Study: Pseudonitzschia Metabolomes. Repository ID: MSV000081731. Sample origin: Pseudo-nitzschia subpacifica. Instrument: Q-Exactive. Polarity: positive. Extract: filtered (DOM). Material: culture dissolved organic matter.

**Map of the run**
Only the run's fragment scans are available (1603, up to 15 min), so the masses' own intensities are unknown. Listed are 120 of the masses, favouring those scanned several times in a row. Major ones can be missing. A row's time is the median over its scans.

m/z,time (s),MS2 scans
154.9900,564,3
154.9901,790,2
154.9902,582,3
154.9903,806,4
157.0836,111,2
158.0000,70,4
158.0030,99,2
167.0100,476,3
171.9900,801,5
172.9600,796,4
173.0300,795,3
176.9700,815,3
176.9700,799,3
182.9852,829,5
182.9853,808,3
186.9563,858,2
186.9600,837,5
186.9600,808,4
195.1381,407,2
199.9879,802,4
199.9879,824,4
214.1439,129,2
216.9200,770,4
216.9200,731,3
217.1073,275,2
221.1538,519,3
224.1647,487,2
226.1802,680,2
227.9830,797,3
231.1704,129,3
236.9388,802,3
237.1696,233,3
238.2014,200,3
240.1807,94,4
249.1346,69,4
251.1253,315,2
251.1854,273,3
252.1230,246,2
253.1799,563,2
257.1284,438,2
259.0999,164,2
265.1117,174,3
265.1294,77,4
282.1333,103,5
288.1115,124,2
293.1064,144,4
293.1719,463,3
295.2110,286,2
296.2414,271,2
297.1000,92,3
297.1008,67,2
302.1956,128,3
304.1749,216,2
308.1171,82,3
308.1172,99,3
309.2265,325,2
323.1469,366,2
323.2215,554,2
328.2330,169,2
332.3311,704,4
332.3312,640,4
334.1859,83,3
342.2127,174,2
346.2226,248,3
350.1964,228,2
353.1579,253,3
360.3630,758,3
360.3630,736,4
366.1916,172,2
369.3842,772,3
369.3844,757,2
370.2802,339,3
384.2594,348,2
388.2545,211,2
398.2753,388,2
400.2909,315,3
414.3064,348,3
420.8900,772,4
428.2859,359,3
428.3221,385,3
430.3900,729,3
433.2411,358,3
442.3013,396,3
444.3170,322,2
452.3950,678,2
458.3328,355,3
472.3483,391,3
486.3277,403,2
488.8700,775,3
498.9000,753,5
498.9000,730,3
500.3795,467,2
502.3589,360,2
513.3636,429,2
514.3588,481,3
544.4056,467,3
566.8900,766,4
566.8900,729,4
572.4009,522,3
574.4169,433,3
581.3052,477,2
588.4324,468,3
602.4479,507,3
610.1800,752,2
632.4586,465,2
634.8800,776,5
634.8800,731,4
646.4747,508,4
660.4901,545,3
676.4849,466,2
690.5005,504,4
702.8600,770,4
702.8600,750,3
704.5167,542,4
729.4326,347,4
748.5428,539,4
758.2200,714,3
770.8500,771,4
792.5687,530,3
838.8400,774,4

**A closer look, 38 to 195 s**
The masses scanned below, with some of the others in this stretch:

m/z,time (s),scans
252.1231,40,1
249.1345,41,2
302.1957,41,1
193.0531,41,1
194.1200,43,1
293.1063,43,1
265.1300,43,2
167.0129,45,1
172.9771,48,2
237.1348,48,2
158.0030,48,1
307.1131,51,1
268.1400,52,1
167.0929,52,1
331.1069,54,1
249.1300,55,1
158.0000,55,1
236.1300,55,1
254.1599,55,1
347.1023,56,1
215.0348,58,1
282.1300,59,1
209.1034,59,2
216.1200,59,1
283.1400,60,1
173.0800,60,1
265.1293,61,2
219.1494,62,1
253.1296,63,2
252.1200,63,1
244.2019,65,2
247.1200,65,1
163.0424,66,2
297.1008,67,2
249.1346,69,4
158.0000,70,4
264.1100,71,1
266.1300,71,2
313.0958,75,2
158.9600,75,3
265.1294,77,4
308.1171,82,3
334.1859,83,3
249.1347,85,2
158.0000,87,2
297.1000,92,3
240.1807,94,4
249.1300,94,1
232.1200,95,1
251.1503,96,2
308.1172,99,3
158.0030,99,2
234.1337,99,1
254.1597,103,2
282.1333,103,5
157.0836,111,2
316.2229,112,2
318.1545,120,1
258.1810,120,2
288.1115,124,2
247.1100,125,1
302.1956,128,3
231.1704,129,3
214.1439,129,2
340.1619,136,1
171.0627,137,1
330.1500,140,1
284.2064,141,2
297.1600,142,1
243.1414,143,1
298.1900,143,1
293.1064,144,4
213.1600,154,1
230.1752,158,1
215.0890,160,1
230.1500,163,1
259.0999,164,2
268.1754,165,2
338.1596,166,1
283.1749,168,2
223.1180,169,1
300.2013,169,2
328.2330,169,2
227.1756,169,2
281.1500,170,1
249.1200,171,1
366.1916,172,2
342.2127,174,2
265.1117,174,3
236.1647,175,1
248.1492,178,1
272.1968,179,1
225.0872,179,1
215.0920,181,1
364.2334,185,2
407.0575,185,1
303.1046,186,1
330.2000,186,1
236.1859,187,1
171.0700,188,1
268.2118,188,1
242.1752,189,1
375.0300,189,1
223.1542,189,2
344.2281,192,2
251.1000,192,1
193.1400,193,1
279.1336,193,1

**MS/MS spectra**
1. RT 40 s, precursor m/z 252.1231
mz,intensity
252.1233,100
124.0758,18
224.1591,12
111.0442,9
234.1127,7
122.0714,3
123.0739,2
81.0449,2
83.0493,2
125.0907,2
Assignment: Ion C13H18NO4+, likely [M+H]+ of C13H17NO4; structure open.
Assigned peaks:
- m/z 83.0493 C5H7O+
- m/z 111.0442 C6H7O2+
- m/z 124.0758 C7H10NO+
- m/z 234.1127 C13H16NO3+ loss of H2O
- m/z 252.1233 C13H18NO4+ (precursor)

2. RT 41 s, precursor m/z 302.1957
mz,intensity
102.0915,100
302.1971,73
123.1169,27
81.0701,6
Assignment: [M+H]+ of C15H27NO5; a weak lead is CC1(C)CC(OC(=O)CCC(=O)O)CC(C)(C)N1CCO or something close to it.
Possible structures for C15H27NO5 [M+H]+ (probability):
- CC1(C)CC(OC(=O)CCC(=O)O)CC(C)(C)N1CCO 0.38
- CC1(C)CC(O)CC(C)(C)N1CCOC(=O)CCC(=O)O 0.05
- CCON1C(C)(C)CC(OC(=O)CCC(=O)O)CC1(C)C 0.04
- CC(O)N1C(C)(C)CC(OC(=O)CCC(=O)O)CC1(C)C 0.03
- other 0.50
Assigned peaks:
- m/z 81.0701 C6H9+
- m/z 102.0915 C5H12NO+
- m/z 123.1169 C9H15+
- m/z 302.1971 C15H28NO5+ (precursor)

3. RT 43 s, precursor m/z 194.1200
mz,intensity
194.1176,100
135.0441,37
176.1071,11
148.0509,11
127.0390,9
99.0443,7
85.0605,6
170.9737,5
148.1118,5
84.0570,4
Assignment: Ion C11H16NO2+, likely [M+H]+ of C11H15NO2; structure open.
Assigned peaks:
- m/z 99.0443 C5H7O2+ loss of C6H9N
- m/z 135.0441 C8H7O2+ loss of C3H9N
- m/z 148.1118 C10H14N+ loss of CH2O2
- m/z 176.1071 C11H14NO+ loss of H2O
- m/z 194.1176 C11H16NO2+ (precursor)

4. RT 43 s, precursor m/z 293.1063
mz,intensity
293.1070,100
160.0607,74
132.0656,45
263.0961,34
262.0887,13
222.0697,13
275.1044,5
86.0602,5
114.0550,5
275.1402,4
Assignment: Precursor loses CH2O to 263.0961. Low-mass fragments fit 114.0550 C5H8NO2+, 86.0602 C4H8NO+.

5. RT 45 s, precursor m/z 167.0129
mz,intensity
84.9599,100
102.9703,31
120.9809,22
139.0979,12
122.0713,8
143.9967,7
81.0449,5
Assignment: Reads as inorganic or metal-containing ion.

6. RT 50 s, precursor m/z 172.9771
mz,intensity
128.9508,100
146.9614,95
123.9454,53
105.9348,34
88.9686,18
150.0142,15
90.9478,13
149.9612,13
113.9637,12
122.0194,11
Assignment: Reads as inorganic or metal-containing ion.

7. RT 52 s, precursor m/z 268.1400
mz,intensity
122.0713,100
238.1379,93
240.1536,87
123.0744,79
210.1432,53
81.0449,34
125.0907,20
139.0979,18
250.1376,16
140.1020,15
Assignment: Precursor loses C5H7NO3 to 139.0979. Low-mass fragments fit 139.0979 C6H11N4+, 122.0713 C6H8N3+, 81.0449 C4H5N2+.

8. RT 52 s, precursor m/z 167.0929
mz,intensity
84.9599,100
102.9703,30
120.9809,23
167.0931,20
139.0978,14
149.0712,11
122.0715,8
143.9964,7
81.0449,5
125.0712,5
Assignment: Best ion formula, uncertain: C7H11N4O+. Much of the strong signal is not assigned to this ion.

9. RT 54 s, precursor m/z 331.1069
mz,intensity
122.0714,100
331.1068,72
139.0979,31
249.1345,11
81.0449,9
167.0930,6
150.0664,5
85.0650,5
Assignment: Best ion formula, uncertain: C12H19N4O5S+.
Possible structures for C12H18N4O5S [M+H]+ (probability):
- CC(=C(CCO)S(=O)(=O)O)N(C=O)Cc1cnc(C)nc1N 0.13
- other 0.87
Assigned peaks:
- m/z 81.0449 C4H5N2+
- m/z 85.0650 C5H9O+
- m/z 122.0714 C6H8N3+
- m/z 139.0979 C6H11N4+
- m/z 150.0664 C7H8N3O+
- m/z 167.0930 C7H11N4O+
- m/z 249.1345 C12H17N4O2+ loss of H2O3S
- m/z 331.1068 C12H19N4O5S+ (precursor)

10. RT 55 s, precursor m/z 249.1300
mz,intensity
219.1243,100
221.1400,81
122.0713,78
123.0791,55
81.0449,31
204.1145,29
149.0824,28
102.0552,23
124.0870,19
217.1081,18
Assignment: Unassigned.

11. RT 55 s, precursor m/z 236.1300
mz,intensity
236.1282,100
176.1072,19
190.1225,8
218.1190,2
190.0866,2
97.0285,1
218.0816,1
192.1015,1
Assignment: Ion C13H18NO3+, likely [M+H]+ of C13H17NO3; structure open.
Assigned peaks:
- m/z 97.0285 C5H5O2+
- m/z 176.1072 C11H14NO+ loss of C2H4O2
- m/z 190.0866 C11H12NO2+ loss of C2H6O
- m/z 190.1225 C12H16NO+ loss of CH2O2
- m/z 192.1015 C11H14NO2+ loss of C2H4O
- m/z 236.1282 C13H18NO3+ (precursor)

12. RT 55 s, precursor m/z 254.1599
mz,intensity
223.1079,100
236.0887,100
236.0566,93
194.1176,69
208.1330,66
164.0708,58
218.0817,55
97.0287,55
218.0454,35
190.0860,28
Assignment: No annotation.

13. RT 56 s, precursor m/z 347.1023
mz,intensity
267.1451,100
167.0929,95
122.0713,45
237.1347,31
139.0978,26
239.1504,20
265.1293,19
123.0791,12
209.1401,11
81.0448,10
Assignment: Precursor loses SO3 to 267.1451. Low-mass fragments fit 167.0929 C7H11N4O+, 139.0978 C6H11N4+, 122.0713 C6H8N3+, 81.0448 C4H5N2+. Tentative formulas, best first: C12H19N4O6S+ 0.22.

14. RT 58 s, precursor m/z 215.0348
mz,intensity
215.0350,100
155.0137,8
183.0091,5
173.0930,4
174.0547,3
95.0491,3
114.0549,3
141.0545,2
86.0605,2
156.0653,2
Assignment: Ion C7H12NaO4S+, likely [M+Na]+ of C7H12O4S; structure open.

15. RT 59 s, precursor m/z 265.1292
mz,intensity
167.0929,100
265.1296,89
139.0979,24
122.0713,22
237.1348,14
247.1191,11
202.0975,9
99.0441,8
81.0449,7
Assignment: Ion C12H17N4O3+, likely [M+H]+ of C12H16N4O3; structure open.
Assigned peaks:
- m/z 81.0449 C4H5N2+
- m/z 99.0441 C5H7O2+
- m/z 122.0713 C6H8N3+
- m/z 139.0979 C6H11N4+
- m/z 167.0929 C7H11N4O+ loss of C5H6O2
- m/z 202.0975 C11H12N3O+ loss of CH5NO2
- m/z 237.1348 C11H17N4O2+ loss of CO
- m/z 247.1191 C12H15N4O2+ loss of H2O
- m/z 265.1296 C12H17N4O3+ (precursor)

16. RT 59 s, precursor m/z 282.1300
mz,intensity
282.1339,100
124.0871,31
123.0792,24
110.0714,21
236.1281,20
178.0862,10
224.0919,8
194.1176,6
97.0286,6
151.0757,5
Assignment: Low-mass fragments fit 97.0286 C5H5O2+.

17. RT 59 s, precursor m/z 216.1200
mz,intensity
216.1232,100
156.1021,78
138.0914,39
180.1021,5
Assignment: Not annotated.

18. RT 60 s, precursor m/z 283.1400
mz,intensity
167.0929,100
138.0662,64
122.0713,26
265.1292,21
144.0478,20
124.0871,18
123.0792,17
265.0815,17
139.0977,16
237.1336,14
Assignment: Precursor loses H2O to 265.1292, CH2O2 to 237.1336. Tentative formulas, best first: C12H19N4O4+ 0.88. Top candidate: [M+H]+ of C12H18N4O4. If C12H19N4O4+: assigned ions: 265.1292 C12H17N4O3+, 167.0929 C7H11N4O+, 139.0977 C6H11N4+, 138.0662 C6H8N3O+, 124.0871 C6H10N3+, 122.0713 C6H8N3+.

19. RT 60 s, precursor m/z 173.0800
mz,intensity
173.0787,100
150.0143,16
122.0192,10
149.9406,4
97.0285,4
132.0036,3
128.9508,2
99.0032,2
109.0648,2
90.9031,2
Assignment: Precursor loses CH2O2 + H2O to 109.0648. Low-mass fragments fit 109.0648 C7H9O+, 97.0285 C5H5O2+.

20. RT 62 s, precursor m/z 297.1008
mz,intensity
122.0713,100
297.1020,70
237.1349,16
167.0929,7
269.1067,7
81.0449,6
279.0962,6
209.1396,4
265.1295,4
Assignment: Best ion formula, uncertain: C12H17N4O3S+. A better scan would help confirm this.
Assigned peaks:
- m/z 81.0449 C4H5N2+
- m/z 122.0713 C6H8N3+
- m/z 167.0929 C7H11N4O+
- m/z 209.1396 C10H17N4O+ loss of C2O2S
- m/z 237.1349 C11H17N4O2+ loss of COS
- m/z 265.1295 C12H17N4O3+ loss of S
- m/z 269.1067 C11H17N4O2S+ loss of CO
- m/z 297.1020 C12H17N4O3S+ (precursor)

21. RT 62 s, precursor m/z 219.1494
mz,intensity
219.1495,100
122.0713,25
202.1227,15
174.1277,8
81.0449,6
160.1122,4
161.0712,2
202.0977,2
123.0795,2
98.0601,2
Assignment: Ion formula C13H19N2O+; adduct and structure open.
Assigned peaks:
- m/z 81.0449 C4H5N2+
- m/z 98.0601 C5H8NO+
- m/z 160.1122 C11H14N+ loss of C2H5NO
- m/z 161.0712 C9H9N2O+ loss of C4H10
- m/z 174.1277 C12H16N+ loss of CH3NO
- m/z 202.1227 C13H16NO+ loss of NH3
- m/z 219.1495 C13H19N2O+ (precursor)

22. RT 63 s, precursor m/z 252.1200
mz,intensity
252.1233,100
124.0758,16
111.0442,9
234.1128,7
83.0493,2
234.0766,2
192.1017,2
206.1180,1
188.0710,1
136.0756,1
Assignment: Low-mass fragments fit 124.0758 C7H10NO+, 111.0442 C6H7O2+, 83.0493 C5H7O+.

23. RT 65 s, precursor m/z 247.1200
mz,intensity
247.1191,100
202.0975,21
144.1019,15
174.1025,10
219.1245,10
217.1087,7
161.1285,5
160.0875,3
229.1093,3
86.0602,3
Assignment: Ion C12H15N4O2+, likely [M+H]+ of C12H14N4O2; structure open.
Assigned peaks:
- m/z 86.0602 C4H8NO+
- m/z 160.0875 C9H10N3+ loss of C3H5NO2
- m/z 174.1025 C10H12N3+ loss of C2H3NO2
- m/z 202.0975 C11H12N3O+ loss of CH3NO
- m/z 217.1087 C11H13N4O+ loss of CH2O
- m/z 219.1245 C11H15N4O+ loss of CO
- m/z 229.1093 C12H13N4O+ loss of H2O
- m/z 247.1191 C12H15N4O2+ (precursor)

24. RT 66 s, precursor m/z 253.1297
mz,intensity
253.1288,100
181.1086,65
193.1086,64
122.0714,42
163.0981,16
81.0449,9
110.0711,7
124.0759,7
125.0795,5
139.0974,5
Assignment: Precursor loses C2H4O2 to 193.1086. Tentative formulas, best first: C11H17N4O3+ 0.64. Top candidate: [M+H]+ of C11H16N4O3. If C11H17N4O3+: fragments: 193.1086 C9H13N4O+, 181.1086 C8H13N4O+, 163.0981 C8H11N4+, 139.0974 C6H11N4+, 122.0714 C6H8N3+, 110.0711 C5H8N3+, 81.0449 C4H5N2+.

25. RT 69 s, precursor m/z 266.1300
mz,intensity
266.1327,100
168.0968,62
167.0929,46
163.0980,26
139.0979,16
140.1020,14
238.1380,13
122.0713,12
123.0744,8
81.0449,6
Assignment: Low-mass fragments fit 122.0713 C6H8N3+, 81.0449 C4H5N2+.

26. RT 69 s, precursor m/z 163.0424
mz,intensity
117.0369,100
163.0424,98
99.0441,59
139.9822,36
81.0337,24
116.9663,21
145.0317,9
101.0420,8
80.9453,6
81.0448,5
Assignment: Best ion formula, uncertain: C6H11O3S+.
Possible structures for C6H10O3S [M+H]+ (probability):
- C[S+]([O-])CCC=CC(=O)O (in silico) 0.17
- other 0.83
Assigned peaks:
- m/z 81.0337 C5H5O+
- m/z 99.0441 C5H7O2+ loss of CH4OS
- m/z 101.0420 C5H9S+ loss of CH2O3
- m/z 117.0369 C5H9OS+ loss of CH2O2
- m/z 145.0317 C6H9O2S+ loss of H2O
- m/z 163.0424 C6H11O3S+ (precursor)

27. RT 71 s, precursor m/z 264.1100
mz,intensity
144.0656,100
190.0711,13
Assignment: Low-mass fragments fit 144.0656 C6H10NO3+.

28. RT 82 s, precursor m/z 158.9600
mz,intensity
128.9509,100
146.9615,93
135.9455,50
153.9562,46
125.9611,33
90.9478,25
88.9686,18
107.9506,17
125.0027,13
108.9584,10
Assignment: Reads as inorganic or metal-containing ion.

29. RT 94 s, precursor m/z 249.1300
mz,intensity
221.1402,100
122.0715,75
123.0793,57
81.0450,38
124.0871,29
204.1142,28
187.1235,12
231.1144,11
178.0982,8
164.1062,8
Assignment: No annotation.

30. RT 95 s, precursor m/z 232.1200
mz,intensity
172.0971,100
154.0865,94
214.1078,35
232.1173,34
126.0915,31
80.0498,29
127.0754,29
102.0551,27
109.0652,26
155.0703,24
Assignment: Ion C10H18NO5+, likely [M+H]+ of C10H17NO5; structure open.
Assigned peaks:
- m/z 80.0498 C5H6N+
- m/z 102.0551 C4H8NO2+
- m/z 109.0652 C7H9O+
- m/z 126.0915 C7H12NO+
- m/z 127.0754 C7H11O2+
- m/z 154.0865 C8H12NO2+ loss of C2H6O3
- m/z 155.0703 C8H11O3+ loss of C2H7NO2
- m/z 172.0971 C8H14NO3+ loss of C2H4O2
- m/z 214.1078 C10H16NO4+ loss of H2O
- m/z 232.1173 C10H18NO5+ (precursor)

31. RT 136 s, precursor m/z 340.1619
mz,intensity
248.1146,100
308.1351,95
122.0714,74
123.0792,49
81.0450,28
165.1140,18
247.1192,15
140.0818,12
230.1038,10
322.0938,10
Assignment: Best ion formula, uncertain: C14H22N5O5+.
Assigned peaks:
- m/z 81.0450 C4H5N2+
- m/z 122.0714 C6H8N3+
- m/z 123.0792 C6H9N3+•
- m/z 140.0818 C6H10N3O+
- m/z 165.1140 C8H13N4+
- m/z 230.1038 C11H12N5O+
- m/z 247.1192 C12H15N4O2+ loss of C2H7NO3
- m/z 248.1146 C11H14N5O2+ loss of C3H8O3
- m/z 308.1351 C13H18N5O4+ loss of CH4O

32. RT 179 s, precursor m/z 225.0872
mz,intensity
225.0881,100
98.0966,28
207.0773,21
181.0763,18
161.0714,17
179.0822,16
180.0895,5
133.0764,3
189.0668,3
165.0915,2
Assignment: Ion C10H13N2O4+, likely [M+H]+ of C10H12N2O4; structure open.
Assigned peaks:
- m/z 133.0764 C8H9N2+ loss of C2H4O4
- m/z 161.0714 C9H9N2O+ loss of CH2O2 + H2O
- m/z 179.0822 C9H11N2O2+ loss of CH2O2
- m/z 180.0895 C9H12N2O2+•
- m/z 189.0668 C10H9N2O2+ loss of 2 H2O
- m/z 207.0773 C10H11N2O3+ loss of H2O
- m/z 225.0881 C10H13N2O4+ (precursor)

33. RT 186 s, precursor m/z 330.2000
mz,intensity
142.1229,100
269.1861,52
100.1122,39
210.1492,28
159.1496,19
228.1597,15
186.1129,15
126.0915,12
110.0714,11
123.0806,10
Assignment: Low-mass fragments fit 159.1496 C8H19N2O+, 142.1229 C8H16NO+, 126.0915 C7H12NO+, 123.0806 C8H11O+, 110.0714 C5H8N3+, 100.1122 C6H14N+.

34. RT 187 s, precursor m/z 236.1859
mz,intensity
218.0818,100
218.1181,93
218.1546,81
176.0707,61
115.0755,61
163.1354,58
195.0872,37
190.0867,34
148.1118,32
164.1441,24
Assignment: Best ion formula, uncertain: C11H26NO4+. A better scan would help confirm this.

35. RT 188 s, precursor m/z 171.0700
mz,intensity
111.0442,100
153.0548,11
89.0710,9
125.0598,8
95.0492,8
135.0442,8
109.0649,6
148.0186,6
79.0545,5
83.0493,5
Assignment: Low-mass fragments fit 109.0649 C7H9O+, 95.0492 C6H7O+.

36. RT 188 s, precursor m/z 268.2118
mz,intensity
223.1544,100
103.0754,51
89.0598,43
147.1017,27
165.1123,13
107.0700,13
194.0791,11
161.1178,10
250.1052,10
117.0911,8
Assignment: Ion C12H30NO5+, likely [M+NH4]+ of C12H26O5; structure open.
Assigned peaks:
- m/z 89.0598 C4H9O2+
- m/z 103.0754 C5H11O2+
- m/z 107.0700 C4H11O3+
- m/z 117.0911 C6H13O2+
- m/z 147.1017 C7H15O3+
- m/z 165.1123 C7H17O4+
- m/z 223.1544 C10H23O5+ loss of C2H7N

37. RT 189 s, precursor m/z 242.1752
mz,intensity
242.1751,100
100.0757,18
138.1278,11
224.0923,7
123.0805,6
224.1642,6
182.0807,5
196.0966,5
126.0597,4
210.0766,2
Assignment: Ion C13H24NO3+, likely [M+H]+ of C13H23NO3; structure open.
Assigned peaks:
- m/z 100.0757 C5H10NO+
- m/z 123.0805 C8H11O+
- m/z 138.1278 C9H16N+
- m/z 224.1642 C13H22NO2+ loss of H2O
- m/z 242.1751 C13H24NO3+ (precursor)

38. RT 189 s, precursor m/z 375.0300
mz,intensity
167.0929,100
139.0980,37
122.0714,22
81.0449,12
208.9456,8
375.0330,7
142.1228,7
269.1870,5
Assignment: Low-mass fragments fit 167.0929 C7H11N4O+, 142.1228 C8H16NO+, 139.0980 C6H11N4+, 122.0714 C6H8N3+, 81.0449 C4H5N2+.

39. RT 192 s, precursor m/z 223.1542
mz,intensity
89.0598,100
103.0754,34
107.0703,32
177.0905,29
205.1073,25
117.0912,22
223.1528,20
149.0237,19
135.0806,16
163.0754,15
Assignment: Ion C10H23O5+, likely [M+H]+ of C10H22O5; structure open. A better scan would help confirm this.
Assigned peaks:
- m/z 89.0598 C4H9O2+
- m/z 103.0754 C5H11O2+
- m/z 107.0703 C4H11O3+
- m/z 117.0912 C6H13O2+
- m/z 135.0806 C9H11O+
- m/z 223.1528 C10H23O5+ (precursor)

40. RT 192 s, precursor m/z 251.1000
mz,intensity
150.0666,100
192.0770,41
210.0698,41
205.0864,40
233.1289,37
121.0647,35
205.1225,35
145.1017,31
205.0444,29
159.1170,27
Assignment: Low-mass fragments fit 121.0647 C8H9O+.

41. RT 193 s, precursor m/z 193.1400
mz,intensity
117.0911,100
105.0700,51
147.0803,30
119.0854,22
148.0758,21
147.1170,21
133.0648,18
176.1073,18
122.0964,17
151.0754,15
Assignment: No annotation.

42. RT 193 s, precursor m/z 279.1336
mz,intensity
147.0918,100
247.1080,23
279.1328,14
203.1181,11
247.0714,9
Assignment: Tentatively alpha-ribazole, Cc1cc2ncn(C3OC(CO)C(O)C3O)c2cc1C (C14H18N2O4, [M+H]+).
Possible structures for C14H18N2O4 [M+H]+ (probability):
- alpha-ribazole, Cc1cc2ncn(C3OC(CO)C(O)C3O)c2cc1C 0.69
- other 0.31
Assigned peaks:
- m/z 147.0918 C9H11N2+
- m/z 203.1181 C12H15N2O+ loss of C2H4O3
- m/z 247.1080 C13H15N2O3+ loss of CH4O
- m/z 279.1328 C14H19N2O4+ (precursor)

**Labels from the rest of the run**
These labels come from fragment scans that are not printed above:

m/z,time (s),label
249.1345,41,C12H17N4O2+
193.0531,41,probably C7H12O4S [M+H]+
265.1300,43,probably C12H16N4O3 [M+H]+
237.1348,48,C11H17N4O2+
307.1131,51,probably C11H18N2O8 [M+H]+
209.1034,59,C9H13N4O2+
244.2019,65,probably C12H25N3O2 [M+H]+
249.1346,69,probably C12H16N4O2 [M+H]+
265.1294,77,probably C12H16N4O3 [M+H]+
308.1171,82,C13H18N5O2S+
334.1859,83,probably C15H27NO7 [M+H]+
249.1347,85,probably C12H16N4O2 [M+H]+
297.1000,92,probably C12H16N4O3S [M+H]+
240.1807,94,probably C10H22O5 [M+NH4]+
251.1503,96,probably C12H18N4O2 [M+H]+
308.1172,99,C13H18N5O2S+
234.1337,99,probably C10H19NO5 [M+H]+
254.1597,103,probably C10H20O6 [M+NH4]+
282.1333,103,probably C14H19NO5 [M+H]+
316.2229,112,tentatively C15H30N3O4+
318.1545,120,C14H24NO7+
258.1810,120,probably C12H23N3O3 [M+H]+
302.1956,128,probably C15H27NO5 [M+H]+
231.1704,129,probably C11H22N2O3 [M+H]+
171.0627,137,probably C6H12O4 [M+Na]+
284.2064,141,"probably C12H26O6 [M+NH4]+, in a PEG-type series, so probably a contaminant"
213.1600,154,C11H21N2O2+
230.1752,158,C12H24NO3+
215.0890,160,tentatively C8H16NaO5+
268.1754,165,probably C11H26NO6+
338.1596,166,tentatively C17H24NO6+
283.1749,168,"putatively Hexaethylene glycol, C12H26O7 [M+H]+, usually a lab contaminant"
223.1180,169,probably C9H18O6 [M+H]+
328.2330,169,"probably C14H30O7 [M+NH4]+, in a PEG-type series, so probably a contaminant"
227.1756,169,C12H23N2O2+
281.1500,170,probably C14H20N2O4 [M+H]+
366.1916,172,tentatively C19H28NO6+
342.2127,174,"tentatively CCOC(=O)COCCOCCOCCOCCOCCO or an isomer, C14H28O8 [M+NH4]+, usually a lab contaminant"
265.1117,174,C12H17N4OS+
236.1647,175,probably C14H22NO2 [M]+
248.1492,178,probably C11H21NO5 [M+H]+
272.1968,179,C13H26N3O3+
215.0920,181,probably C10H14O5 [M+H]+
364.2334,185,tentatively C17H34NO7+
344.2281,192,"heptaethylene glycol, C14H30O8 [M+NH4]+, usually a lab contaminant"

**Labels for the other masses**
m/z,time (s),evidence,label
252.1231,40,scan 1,probably C13H17NO4 [M+H]+
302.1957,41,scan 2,"tentatively CC1(C)CC(OC(=O)CCC(=O)O)CC(C)(C)N1CCO or an isomer, C15H27NO5 [M+H]+, usually a lab contaminant"
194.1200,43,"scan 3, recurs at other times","probably C11H15NO2 [M+H]+ (perhaps background, or a peak's tail)"
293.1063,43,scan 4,unlabelled
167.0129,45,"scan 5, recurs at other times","probably an inorganic or metal-containing ion (perhaps background, or a peak's tail)"
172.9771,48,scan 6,probably an inorganic or metal-containing ion
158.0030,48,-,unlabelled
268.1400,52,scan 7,unlabelled
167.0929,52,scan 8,tentatively C7H11N4O+ (the spectrum may be mixed)
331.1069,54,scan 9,tentatively C12H19N4O5S+
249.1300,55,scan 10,unlabelled
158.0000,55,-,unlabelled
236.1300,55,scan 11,probably C13H17NO3 [M+H]+
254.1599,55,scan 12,unlabelled
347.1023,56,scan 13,unlabelled
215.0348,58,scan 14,probably C7H12O4S [M+Na]+
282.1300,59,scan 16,unlabelled
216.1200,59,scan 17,unlabelled
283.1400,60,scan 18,unlabelled
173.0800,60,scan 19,unlabelled
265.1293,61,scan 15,probably C12H16N4O3 [M+H]+
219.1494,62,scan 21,C13H19N2O+
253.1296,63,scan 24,unlabelled
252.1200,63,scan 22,unlabelled
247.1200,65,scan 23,probably C12H14N4O2 [M+H]+
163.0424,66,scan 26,tentatively C6H11O3S+
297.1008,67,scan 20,tentatively C12H17N4O3S+
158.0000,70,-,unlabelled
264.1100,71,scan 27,unlabelled
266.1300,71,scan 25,unlabelled
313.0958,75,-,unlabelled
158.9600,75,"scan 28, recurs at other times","probably an inorganic or metal-containing ion (perhaps background, or a peak's tail)"
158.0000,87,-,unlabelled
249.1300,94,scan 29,unlabelled
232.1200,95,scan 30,probably C10H17NO5 [M+H]+
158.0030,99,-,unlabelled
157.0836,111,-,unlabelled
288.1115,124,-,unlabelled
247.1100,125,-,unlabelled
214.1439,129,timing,probably [M+H-NH3]+ of the molecule that gives 231.1704 (C11H22N2O3)
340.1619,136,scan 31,tentatively C14H22N5O5+
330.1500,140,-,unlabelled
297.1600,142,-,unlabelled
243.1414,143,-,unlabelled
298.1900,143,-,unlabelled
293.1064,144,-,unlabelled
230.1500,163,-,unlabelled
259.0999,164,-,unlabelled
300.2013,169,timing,"probably [M+NH4]+ of the molecule that gives 283.1749 (putatively Hexaethylene glycol), usually a lab contaminant"
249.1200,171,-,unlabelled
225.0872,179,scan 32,probably C10H12N2O4 [M+H]+
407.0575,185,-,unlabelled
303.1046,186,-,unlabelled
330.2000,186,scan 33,unlabelled
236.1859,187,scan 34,tentatively C11H26NO4+
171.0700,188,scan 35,unlabelled
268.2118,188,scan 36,probably C12H26O5 [M+NH4]+
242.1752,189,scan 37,probably C13H23NO3 [M+H]+
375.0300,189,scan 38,unlabelled
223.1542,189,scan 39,probably C10H22O5 [M+H]+
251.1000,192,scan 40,unlabelled
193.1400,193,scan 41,unlabelled
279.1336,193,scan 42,"tentatively alpha-ribazole, C14H18N2O4 [M+H]+"

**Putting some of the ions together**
- At 129 s, 2 masses probably come from one molecule, C11H22N2O3: 231.1704 [M+H]+ and 214.1439 [M+H-NH3]+.
- At 168 s, 2 masses probably come from one molecule, putatively Hexaethylene glycol (C12H26O7), usually a lab contaminant: 283.1749 [M+H]+ and 300.2013 [M+NH4]+.